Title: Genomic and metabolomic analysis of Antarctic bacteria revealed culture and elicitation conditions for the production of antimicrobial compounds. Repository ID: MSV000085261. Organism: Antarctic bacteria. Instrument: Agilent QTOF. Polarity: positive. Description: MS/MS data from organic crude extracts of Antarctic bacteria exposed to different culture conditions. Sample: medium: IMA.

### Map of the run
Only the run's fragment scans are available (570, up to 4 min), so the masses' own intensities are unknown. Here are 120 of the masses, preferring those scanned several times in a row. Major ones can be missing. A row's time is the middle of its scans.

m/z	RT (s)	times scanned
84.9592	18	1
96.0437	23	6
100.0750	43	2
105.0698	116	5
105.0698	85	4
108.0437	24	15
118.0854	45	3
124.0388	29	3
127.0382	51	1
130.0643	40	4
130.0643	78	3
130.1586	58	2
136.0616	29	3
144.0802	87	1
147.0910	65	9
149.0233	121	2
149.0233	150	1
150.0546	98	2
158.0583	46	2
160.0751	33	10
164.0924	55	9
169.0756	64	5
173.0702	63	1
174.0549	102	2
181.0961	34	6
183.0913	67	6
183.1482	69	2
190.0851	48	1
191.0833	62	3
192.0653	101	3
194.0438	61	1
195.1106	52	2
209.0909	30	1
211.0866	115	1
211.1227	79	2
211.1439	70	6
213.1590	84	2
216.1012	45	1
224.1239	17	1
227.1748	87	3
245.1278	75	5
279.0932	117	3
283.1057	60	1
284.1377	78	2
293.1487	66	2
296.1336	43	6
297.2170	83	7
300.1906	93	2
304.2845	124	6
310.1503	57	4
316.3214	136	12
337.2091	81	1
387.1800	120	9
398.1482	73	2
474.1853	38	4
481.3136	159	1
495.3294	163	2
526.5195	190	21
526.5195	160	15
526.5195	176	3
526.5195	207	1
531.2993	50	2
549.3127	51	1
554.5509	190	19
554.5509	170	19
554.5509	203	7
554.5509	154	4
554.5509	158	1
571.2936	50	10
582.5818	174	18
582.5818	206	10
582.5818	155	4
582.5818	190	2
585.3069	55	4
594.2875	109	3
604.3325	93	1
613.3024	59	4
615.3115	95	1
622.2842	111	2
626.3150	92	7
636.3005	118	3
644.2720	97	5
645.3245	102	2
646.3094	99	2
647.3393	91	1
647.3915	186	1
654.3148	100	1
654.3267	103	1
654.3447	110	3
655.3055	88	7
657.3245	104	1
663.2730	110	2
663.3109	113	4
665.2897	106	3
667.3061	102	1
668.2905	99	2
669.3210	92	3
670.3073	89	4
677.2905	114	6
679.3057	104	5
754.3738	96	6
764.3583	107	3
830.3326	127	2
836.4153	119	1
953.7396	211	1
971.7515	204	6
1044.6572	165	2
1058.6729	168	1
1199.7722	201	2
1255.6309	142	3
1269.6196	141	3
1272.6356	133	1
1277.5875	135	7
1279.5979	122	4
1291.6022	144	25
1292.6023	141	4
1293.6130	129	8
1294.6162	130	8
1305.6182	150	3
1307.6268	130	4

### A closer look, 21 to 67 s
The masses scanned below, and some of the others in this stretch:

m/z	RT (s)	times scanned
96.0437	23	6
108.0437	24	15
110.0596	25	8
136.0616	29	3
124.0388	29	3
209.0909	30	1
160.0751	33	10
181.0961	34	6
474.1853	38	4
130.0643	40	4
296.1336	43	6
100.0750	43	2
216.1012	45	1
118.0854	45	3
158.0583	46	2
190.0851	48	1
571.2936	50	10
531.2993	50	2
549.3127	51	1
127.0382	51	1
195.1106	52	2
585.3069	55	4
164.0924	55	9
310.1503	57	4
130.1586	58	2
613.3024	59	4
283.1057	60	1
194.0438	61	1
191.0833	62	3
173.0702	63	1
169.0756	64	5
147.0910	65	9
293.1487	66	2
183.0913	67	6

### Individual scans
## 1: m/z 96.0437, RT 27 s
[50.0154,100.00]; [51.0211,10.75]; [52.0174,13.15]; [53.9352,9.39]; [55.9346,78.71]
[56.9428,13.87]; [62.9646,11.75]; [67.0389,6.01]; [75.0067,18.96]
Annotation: Best ion formula, uncertain: C5H6NO+. Some main peaks are unassigned, so the spectrum may be mixed.

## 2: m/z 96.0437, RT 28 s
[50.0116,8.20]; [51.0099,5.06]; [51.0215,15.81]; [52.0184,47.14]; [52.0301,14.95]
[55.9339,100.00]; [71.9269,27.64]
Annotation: Best ion formula, uncertain: C5H6NO+. Some main peaks are unassigned, so the spectrum may be mixed.

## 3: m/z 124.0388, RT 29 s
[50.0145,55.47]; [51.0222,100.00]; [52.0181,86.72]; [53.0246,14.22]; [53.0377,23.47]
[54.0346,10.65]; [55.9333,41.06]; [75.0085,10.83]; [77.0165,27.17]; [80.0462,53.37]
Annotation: Tentatively nicotinic acid, O=C(O)c1cccnc1 (C6H5NO2, [M+H]+). Confidence 0.61.
Peaks: m/z 51.0222 C4H3+ loss of C2H3NO2; m/z 52.0181 C3H2N+ loss of C3H4O2; m/z 53.0377 C4H5+ loss of C2HNO2; m/z 54.0346 C3H4N+ loss of C3H2O2
Chance of each structure for C6H5NO2 [M+H]+: nicotinic acid, O=C(O)c1cccnc1: 61%; Isonicotinic acid, O=C(O)c1ccncc1: 8%; other: 31%

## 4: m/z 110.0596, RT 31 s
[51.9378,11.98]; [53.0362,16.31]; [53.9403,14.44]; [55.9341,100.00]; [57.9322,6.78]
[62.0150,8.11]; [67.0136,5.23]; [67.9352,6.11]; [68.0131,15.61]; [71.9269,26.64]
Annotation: C6H8NO+; most likely C6H7NO as [M+H]+. No structure assigned. Some main peaks are unassigned, so the spectrum may be mixed.

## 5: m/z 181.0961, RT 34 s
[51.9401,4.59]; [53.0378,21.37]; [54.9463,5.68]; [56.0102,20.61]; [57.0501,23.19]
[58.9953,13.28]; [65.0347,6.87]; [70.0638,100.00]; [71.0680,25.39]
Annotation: Composition C9H13N2O2+; not identified further. A better scan would help confirm this. Confidence 0.94.
Peaks: m/z 53.0378 C4H5+ loss of C5H8N2O2; m/z 70.0638 C4H8N+ loss of C5H5NO2

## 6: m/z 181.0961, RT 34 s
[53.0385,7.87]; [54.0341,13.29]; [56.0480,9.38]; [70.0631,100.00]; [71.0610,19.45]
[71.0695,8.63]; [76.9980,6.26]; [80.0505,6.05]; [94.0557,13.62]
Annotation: Composition C9H13N2O2+; not identified further. A better scan would help confirm this. Some main peaks are unassigned, so the spectrum may be mixed.

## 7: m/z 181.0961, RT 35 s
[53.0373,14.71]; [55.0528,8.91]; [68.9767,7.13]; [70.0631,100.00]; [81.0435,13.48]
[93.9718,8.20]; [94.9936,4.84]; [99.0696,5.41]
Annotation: Composition C9H13N2O2+; not identified further. A better scan would help confirm this. Some main peaks are unassigned, so the spectrum may be mixed.

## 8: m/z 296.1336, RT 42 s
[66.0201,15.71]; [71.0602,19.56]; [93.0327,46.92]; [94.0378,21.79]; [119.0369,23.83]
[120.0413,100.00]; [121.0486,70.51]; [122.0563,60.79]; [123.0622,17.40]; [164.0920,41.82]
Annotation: Likely N6,N6-Dimethyladenosine, CN(C)c1ncnc2c1ncn2C1OC(CO)C(O)C1O (C12H17N5O4, [M+H]+). Confidence 0.75.
Peaks: m/z 71.0602 C3H7N2+; m/z 93.0327 C6H5O+; m/z 121.0486 C4H9O4+ loss of C8H9N5; m/z 164.0920 C7H10N5+ (*n1cnc2c(N(C)C)ncnc21)
Chance of each structure for C12H17N5O4 [M+H]+: N6,N6-Dimethyladenosine, CN(C)c1ncnc2c1ncn2C1OC(CO)C(O)C1O: 75%; other: 25%

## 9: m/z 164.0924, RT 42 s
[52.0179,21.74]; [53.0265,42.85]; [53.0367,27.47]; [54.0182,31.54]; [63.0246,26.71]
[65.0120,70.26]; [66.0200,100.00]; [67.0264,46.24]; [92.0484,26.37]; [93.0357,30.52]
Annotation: Likely 6-dimethylaminopurine, CN(C)c1ncnc2nc[nH]c12 (C7H9N5, [M+H]+). Confidence 0.83.
Peaks: m/z 52.0179 C3H2N+ loss of C4H8N4; m/z 65.0120 C3HN2+ loss of C4H9N3
Chance of each structure for C7H9N5 [M+H]+: 6-dimethylaminopurine, CN(C)c1ncnc2nc[nH]c12: 83%; other: 17%

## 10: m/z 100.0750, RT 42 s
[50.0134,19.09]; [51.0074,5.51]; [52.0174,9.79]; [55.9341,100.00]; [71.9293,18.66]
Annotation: Best ion formula, uncertain: C5H10NO+. Some main peaks are unassigned, so the spectrum may be mixed.

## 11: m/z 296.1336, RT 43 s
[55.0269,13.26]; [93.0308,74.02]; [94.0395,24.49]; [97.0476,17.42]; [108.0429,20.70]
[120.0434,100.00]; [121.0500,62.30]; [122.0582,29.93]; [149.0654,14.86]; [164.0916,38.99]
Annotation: Likely N6,N6-Dimethyladenosine, CN(C)c1ncnc2c1ncn2C1OC(CO)C(O)C1O (C12H17N5O4, [M+H]+). Confidence 0.74.
Peaks: m/z 94.0395 C4H4N3+; m/z 120.0434 C7H6NO+ loss of C5H12N4O3
Chance of each structure for C12H17N5O4 [M+H]+: N6,N6-Dimethyladenosine, CN(C)c1ncnc2c1ncn2C1OC(CO)C(O)C1O: 74%; other: 26%

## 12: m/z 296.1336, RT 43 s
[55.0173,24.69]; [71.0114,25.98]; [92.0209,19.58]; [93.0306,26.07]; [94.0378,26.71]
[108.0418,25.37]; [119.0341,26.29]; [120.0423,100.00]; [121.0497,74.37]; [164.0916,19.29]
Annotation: Likely N6,N6-Dimethyladenosine, CN(C)c1ncnc2c1ncn2C1OC(CO)C(O)C1O (C12H17N5O4, [M+H]+). Confidence 0.79.
Peaks: m/z 55.0173 C3H3O+
Chance of each structure for C12H17N5O4 [M+H]+: N6,N6-Dimethyladenosine, CN(C)c1ncnc2c1ncn2C1OC(CO)C(O)C1O: 79%; other: 21%

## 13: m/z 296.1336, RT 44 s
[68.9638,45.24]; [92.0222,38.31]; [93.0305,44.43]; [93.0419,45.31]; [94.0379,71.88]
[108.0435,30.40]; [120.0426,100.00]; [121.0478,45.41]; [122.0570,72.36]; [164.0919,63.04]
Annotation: Likely N6,N6-Dimethyladenosine, CN(C)c1ncnc2c1ncn2C1OC(CO)C(O)C1O (C12H17N5O4, [M+H]+). Confidence 0.73.
Peaks: m/z 108.0435 C6H6NO+ loss of C6H12N4O3; m/z 164.0919 C7H10N5+ (*n1cnc2c(N(C)C)ncnc21)
Chance of each structure for C12H17N5O4 [M+H]+: N6,N6-Dimethyladenosine, CN(C)c1ncnc2c1ncn2C1OC(CO)C(O)C1O: 73%; other: 27%

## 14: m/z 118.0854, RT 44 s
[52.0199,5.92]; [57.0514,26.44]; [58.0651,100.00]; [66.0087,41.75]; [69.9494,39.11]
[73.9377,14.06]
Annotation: Best ion formula, uncertain: C5H12NO2+. Some main peaks are unassigned, so the spectrum may be mixed.

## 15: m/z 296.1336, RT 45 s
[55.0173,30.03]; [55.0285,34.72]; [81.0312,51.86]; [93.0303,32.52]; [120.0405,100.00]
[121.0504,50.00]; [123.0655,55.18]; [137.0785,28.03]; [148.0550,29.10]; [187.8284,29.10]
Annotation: Likely N6,N6-Dimethyladenosine, CN(C)c1ncnc2c1ncn2C1OC(CO)C(O)C1O (C12H17N5O4, [M+H]+). Confidence 0.79.
Peaks: m/z 55.0173 C3H3O+; m/z 55.0285 C2H3N2+
Chance of each structure for C12H17N5O4 [M+H]+: N6,N6-Dimethyladenosine, CN(C)c1ncnc2c1ncn2C1OC(CO)C(O)C1O: 79%; other: 21%

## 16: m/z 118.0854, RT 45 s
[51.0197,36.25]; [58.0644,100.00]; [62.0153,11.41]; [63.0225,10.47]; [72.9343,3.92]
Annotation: Best ion formula, uncertain: C5H12NO2+. Confidence 0.84.
Peaks: m/z 58.0644 C3H8N+ loss of C2H4O2

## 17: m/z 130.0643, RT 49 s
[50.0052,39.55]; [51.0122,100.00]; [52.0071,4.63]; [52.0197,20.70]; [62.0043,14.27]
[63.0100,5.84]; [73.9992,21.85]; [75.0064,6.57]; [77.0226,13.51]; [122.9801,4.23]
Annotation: Best ion formula, uncertain: C9H8N+. Possibly formed in the source. Some main peaks are unassigned, so the spectrum may be mixed.

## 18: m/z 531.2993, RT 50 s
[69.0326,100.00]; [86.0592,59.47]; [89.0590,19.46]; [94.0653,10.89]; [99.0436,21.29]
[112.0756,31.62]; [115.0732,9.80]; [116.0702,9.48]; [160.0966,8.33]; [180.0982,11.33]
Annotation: Low-mass fragments fit 116.0702 C5H10NO2+, 94.0653 C6H8N+, 89.0590 C4H9O2+, 86.0592 C4H8NO+. Formula: undetermined. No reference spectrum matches.

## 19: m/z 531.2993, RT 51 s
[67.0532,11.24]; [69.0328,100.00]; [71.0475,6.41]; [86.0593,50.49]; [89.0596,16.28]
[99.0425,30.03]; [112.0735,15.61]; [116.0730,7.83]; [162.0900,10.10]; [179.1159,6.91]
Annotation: Low-mass fragments fit 89.0596 C4H9O2+, 86.0593 C4H8NO+. Formula: undetermined. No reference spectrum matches.

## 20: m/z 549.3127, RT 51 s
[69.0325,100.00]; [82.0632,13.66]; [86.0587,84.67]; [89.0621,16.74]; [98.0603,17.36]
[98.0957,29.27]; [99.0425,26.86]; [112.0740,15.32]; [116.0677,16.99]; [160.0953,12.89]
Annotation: Low-mass fragments fit 98.0957 C6H12N+, 86.0587 C4H8NO+. Formula: undetermined. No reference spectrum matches.

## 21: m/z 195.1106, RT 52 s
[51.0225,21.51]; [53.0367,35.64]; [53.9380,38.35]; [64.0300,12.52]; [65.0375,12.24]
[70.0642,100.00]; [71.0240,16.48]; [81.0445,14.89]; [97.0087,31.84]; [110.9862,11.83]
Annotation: C10H15N2O2+; most likely C10H14N2O2 as [M+H]+. No structure assigned. A better scan would help confirm this. Confidence 0.85.
Peaks: m/z 51.0225 C4H3+ loss of C6H12N2O2; m/z 65.0375 C5H5+ loss of C5H10N2O2; m/z 70.0642 C4H8N+ loss of C6H7NO2; m/z 71.0240 C2H3N2O+ loss of C8H12O; m/z 81.0445 C4H5N2+ loss of C6H10O2
Chance of each structure for C10H14N2O2 [M+H]+: O=C1C2CCCN2C(=O)C2CCCN12: 30%; other: 70%

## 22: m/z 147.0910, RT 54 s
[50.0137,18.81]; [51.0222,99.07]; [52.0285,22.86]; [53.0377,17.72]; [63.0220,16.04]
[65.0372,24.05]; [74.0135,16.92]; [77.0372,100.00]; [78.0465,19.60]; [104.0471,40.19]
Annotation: Tentatively Dimethylbenzimidazole, Cc1cc2nc[nH]c2cc1C (C9H10N2, [M+H]+). Confidence 0.70.
Peaks: m/z 51.0222 C4H3+ loss of C5H8N2; m/z 53.0377 C4H5+ loss of C5H6N2; m/z 63.0220 C5H3+ loss of C4H8N2; m/z 65.0372 C5H5+ loss of C4H6N2; m/z 77.0372 C6H5+ loss of C3H6N2
Chance of each structure for C9H10N2 [M+H]+: Dimethylbenzimidazole, Cc1cc2nc[nH]c2cc1C: 70%; other: 30%

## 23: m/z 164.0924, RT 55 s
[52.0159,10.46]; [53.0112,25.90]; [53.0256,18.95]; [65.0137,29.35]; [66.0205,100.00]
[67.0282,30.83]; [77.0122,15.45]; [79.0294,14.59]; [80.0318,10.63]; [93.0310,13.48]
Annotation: Likely 6-dimethylaminopurine, CN(C)c1ncnc2nc[nH]c12 (C7H9N5, [M+H]+). Confidence 0.88.
Peaks: m/z 65.0137 C3HN2+ loss of C4H9N3; m/z 67.0282 C3H3N2+ loss of C4H7N3; m/z 77.0122 C4HN2+ loss of C3H9N3; m/z 79.0294 C4H3N2+ loss of C3H7N3
Chance of each structure for C7H9N5 [M+H]+: 6-dimethylaminopurine, CN(C)c1ncnc2nc[nH]c12: 88%; other: 12%

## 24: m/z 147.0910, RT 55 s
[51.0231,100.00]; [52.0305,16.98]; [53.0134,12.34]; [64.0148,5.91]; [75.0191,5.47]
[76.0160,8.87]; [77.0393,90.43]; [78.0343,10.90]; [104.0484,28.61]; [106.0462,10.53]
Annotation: Likely Dimethylbenzimidazole, Cc1cc2nc[nH]c2cc1C (C9H10N2, [M+H]+). Confidence 0.71.
Peaks: m/z 51.0231 C4H3+ loss of C5H8N2; m/z 53.0134 C2HN2+ loss of C7H10; m/z 77.0393 C6H5+ phenyl; m/z 78.0343 C5H4N+ loss of C4H7N; m/z 104.0484 C7H6N+ loss of C2H5N
Chance of each structure for C9H10N2 [M+H]+: Dimethylbenzimidazole, Cc1cc2nc[nH]c2cc1C: 71%; other: 29%

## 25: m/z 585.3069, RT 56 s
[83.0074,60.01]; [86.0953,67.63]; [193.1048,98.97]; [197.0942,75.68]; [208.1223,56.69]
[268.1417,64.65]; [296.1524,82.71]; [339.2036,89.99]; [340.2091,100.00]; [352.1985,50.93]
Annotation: Low-mass fragments fit 86.0953 C5H12N+. Formula: undetermined. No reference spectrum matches.

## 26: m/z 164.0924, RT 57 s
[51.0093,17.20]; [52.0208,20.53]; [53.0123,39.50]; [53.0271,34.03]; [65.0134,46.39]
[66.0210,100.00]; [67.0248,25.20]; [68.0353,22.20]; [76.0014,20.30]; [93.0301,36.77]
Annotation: Tentatively 6-dimethylaminopurine, CN(C)c1ncnc2nc[nH]c12 (C7H9N5, [M+H]+). Confidence 0.54.
Peaks: m/z 53.0123 C2HN2+ loss of C5H9N3; m/z 65.0134 C3HN2+ loss of C4H9N3
Chance of each structure for C7H9N5 [M+H]+: 6-dimethylaminopurine, CN(C)c1ncnc2nc[nH]c12: 54%; other: 46%

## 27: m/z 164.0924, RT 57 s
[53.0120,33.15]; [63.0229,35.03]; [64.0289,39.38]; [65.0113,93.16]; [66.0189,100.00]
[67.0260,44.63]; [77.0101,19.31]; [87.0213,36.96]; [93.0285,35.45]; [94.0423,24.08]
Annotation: Composition C7H10N5+; not identified further. A better scan would help confirm this. Some main peaks are unassigned, so the spectrum may be mixed.

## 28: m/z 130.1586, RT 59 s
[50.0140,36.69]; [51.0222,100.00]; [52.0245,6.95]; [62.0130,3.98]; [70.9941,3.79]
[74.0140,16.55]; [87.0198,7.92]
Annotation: Composition C8H20N+; not identified further.

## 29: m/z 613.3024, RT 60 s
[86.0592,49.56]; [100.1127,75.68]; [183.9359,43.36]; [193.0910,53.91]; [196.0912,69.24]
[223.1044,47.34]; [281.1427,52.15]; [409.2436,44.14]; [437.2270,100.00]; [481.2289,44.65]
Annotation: Low-mass fragments fit 100.1127 C6H14N+, 86.0592 C4H8NO+. Formula: undetermined. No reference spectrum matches.

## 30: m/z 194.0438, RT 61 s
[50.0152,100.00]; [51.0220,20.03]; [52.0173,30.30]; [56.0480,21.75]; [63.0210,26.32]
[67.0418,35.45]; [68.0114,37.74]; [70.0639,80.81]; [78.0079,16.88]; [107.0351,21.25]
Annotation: Best ion formula, uncertain: C9H8NO4+. This ion alone may not settle the call.

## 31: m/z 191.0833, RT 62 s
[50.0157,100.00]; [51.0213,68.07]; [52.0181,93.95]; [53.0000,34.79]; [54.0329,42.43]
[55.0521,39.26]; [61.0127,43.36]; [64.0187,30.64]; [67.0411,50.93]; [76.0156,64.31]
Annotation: Low-mass fragments fit 64.0187 C4H2N+, 54.0329 C3H4N+, 52.0181 C3H2N+. Formula: undetermined. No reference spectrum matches.

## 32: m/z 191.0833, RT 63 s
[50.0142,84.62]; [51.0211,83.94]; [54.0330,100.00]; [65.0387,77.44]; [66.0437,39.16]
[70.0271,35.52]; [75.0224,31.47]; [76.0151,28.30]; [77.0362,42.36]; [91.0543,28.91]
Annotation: Low-mass fragments fit 91.0543 C7H7+, 70.0271 C3H4NO+, 65.0387 C5H5+, 54.0330 C3H4N+. Tentative formulas, best first: C7H15N2O2S+, score 0.11. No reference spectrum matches.

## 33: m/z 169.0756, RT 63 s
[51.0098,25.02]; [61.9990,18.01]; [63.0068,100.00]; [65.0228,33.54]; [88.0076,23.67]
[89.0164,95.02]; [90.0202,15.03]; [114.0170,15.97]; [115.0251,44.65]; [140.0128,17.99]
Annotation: Composition C11H9N2+; not identified further. A better scan would help confirm this. Some main peaks are unassigned, so the spectrum may be mixed.

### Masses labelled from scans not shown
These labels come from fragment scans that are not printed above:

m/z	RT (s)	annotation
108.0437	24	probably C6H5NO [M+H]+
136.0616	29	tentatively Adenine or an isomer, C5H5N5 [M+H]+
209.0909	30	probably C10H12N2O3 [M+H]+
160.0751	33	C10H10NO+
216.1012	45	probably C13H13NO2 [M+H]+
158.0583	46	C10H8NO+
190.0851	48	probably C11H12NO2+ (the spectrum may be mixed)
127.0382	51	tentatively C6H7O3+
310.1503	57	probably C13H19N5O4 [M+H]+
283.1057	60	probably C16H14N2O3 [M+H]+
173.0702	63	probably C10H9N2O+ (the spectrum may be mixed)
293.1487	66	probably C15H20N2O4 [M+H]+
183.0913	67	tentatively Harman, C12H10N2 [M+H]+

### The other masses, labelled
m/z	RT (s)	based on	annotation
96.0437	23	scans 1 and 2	tentatively C5H6NO+ (the spectrum may be mixed)
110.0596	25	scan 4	probably C6H7NO [M+H]+ (the spectrum may be mixed)
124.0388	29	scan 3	tentatively nicotinic acid, C6H5NO2 [M+H]+
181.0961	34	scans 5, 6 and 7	probably C9H13N2O2+
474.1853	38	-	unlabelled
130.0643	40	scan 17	tentatively C9H8N+ (the spectrum may be mixed)
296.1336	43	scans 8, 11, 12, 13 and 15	likely N6,N6-Dimethyladenosine, C12H17N5O4 [M+H]+
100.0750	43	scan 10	tentatively C5H10NO+ (the spectrum may be mixed)
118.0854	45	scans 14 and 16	tentatively C5H12NO2+ (the spectrum may be mixed)
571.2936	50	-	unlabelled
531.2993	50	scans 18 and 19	unlabelled
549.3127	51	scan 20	unlabelled
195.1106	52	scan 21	probably C10H14N2O2 [M+H]+
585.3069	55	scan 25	unlabelled
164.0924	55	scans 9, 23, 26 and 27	likely 6-dimethylaminopurine, C7H9N5 [M+H]+
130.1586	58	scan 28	probably C8H20N+
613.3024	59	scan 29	unlabelled
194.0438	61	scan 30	tentatively C9H8NO4+
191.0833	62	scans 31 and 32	unlabelled
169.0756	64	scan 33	probably C11H9N2+ (the spectrum may be mixed)
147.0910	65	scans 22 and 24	likely Dimethylbenzimidazole, C9H10N2 [M+H]+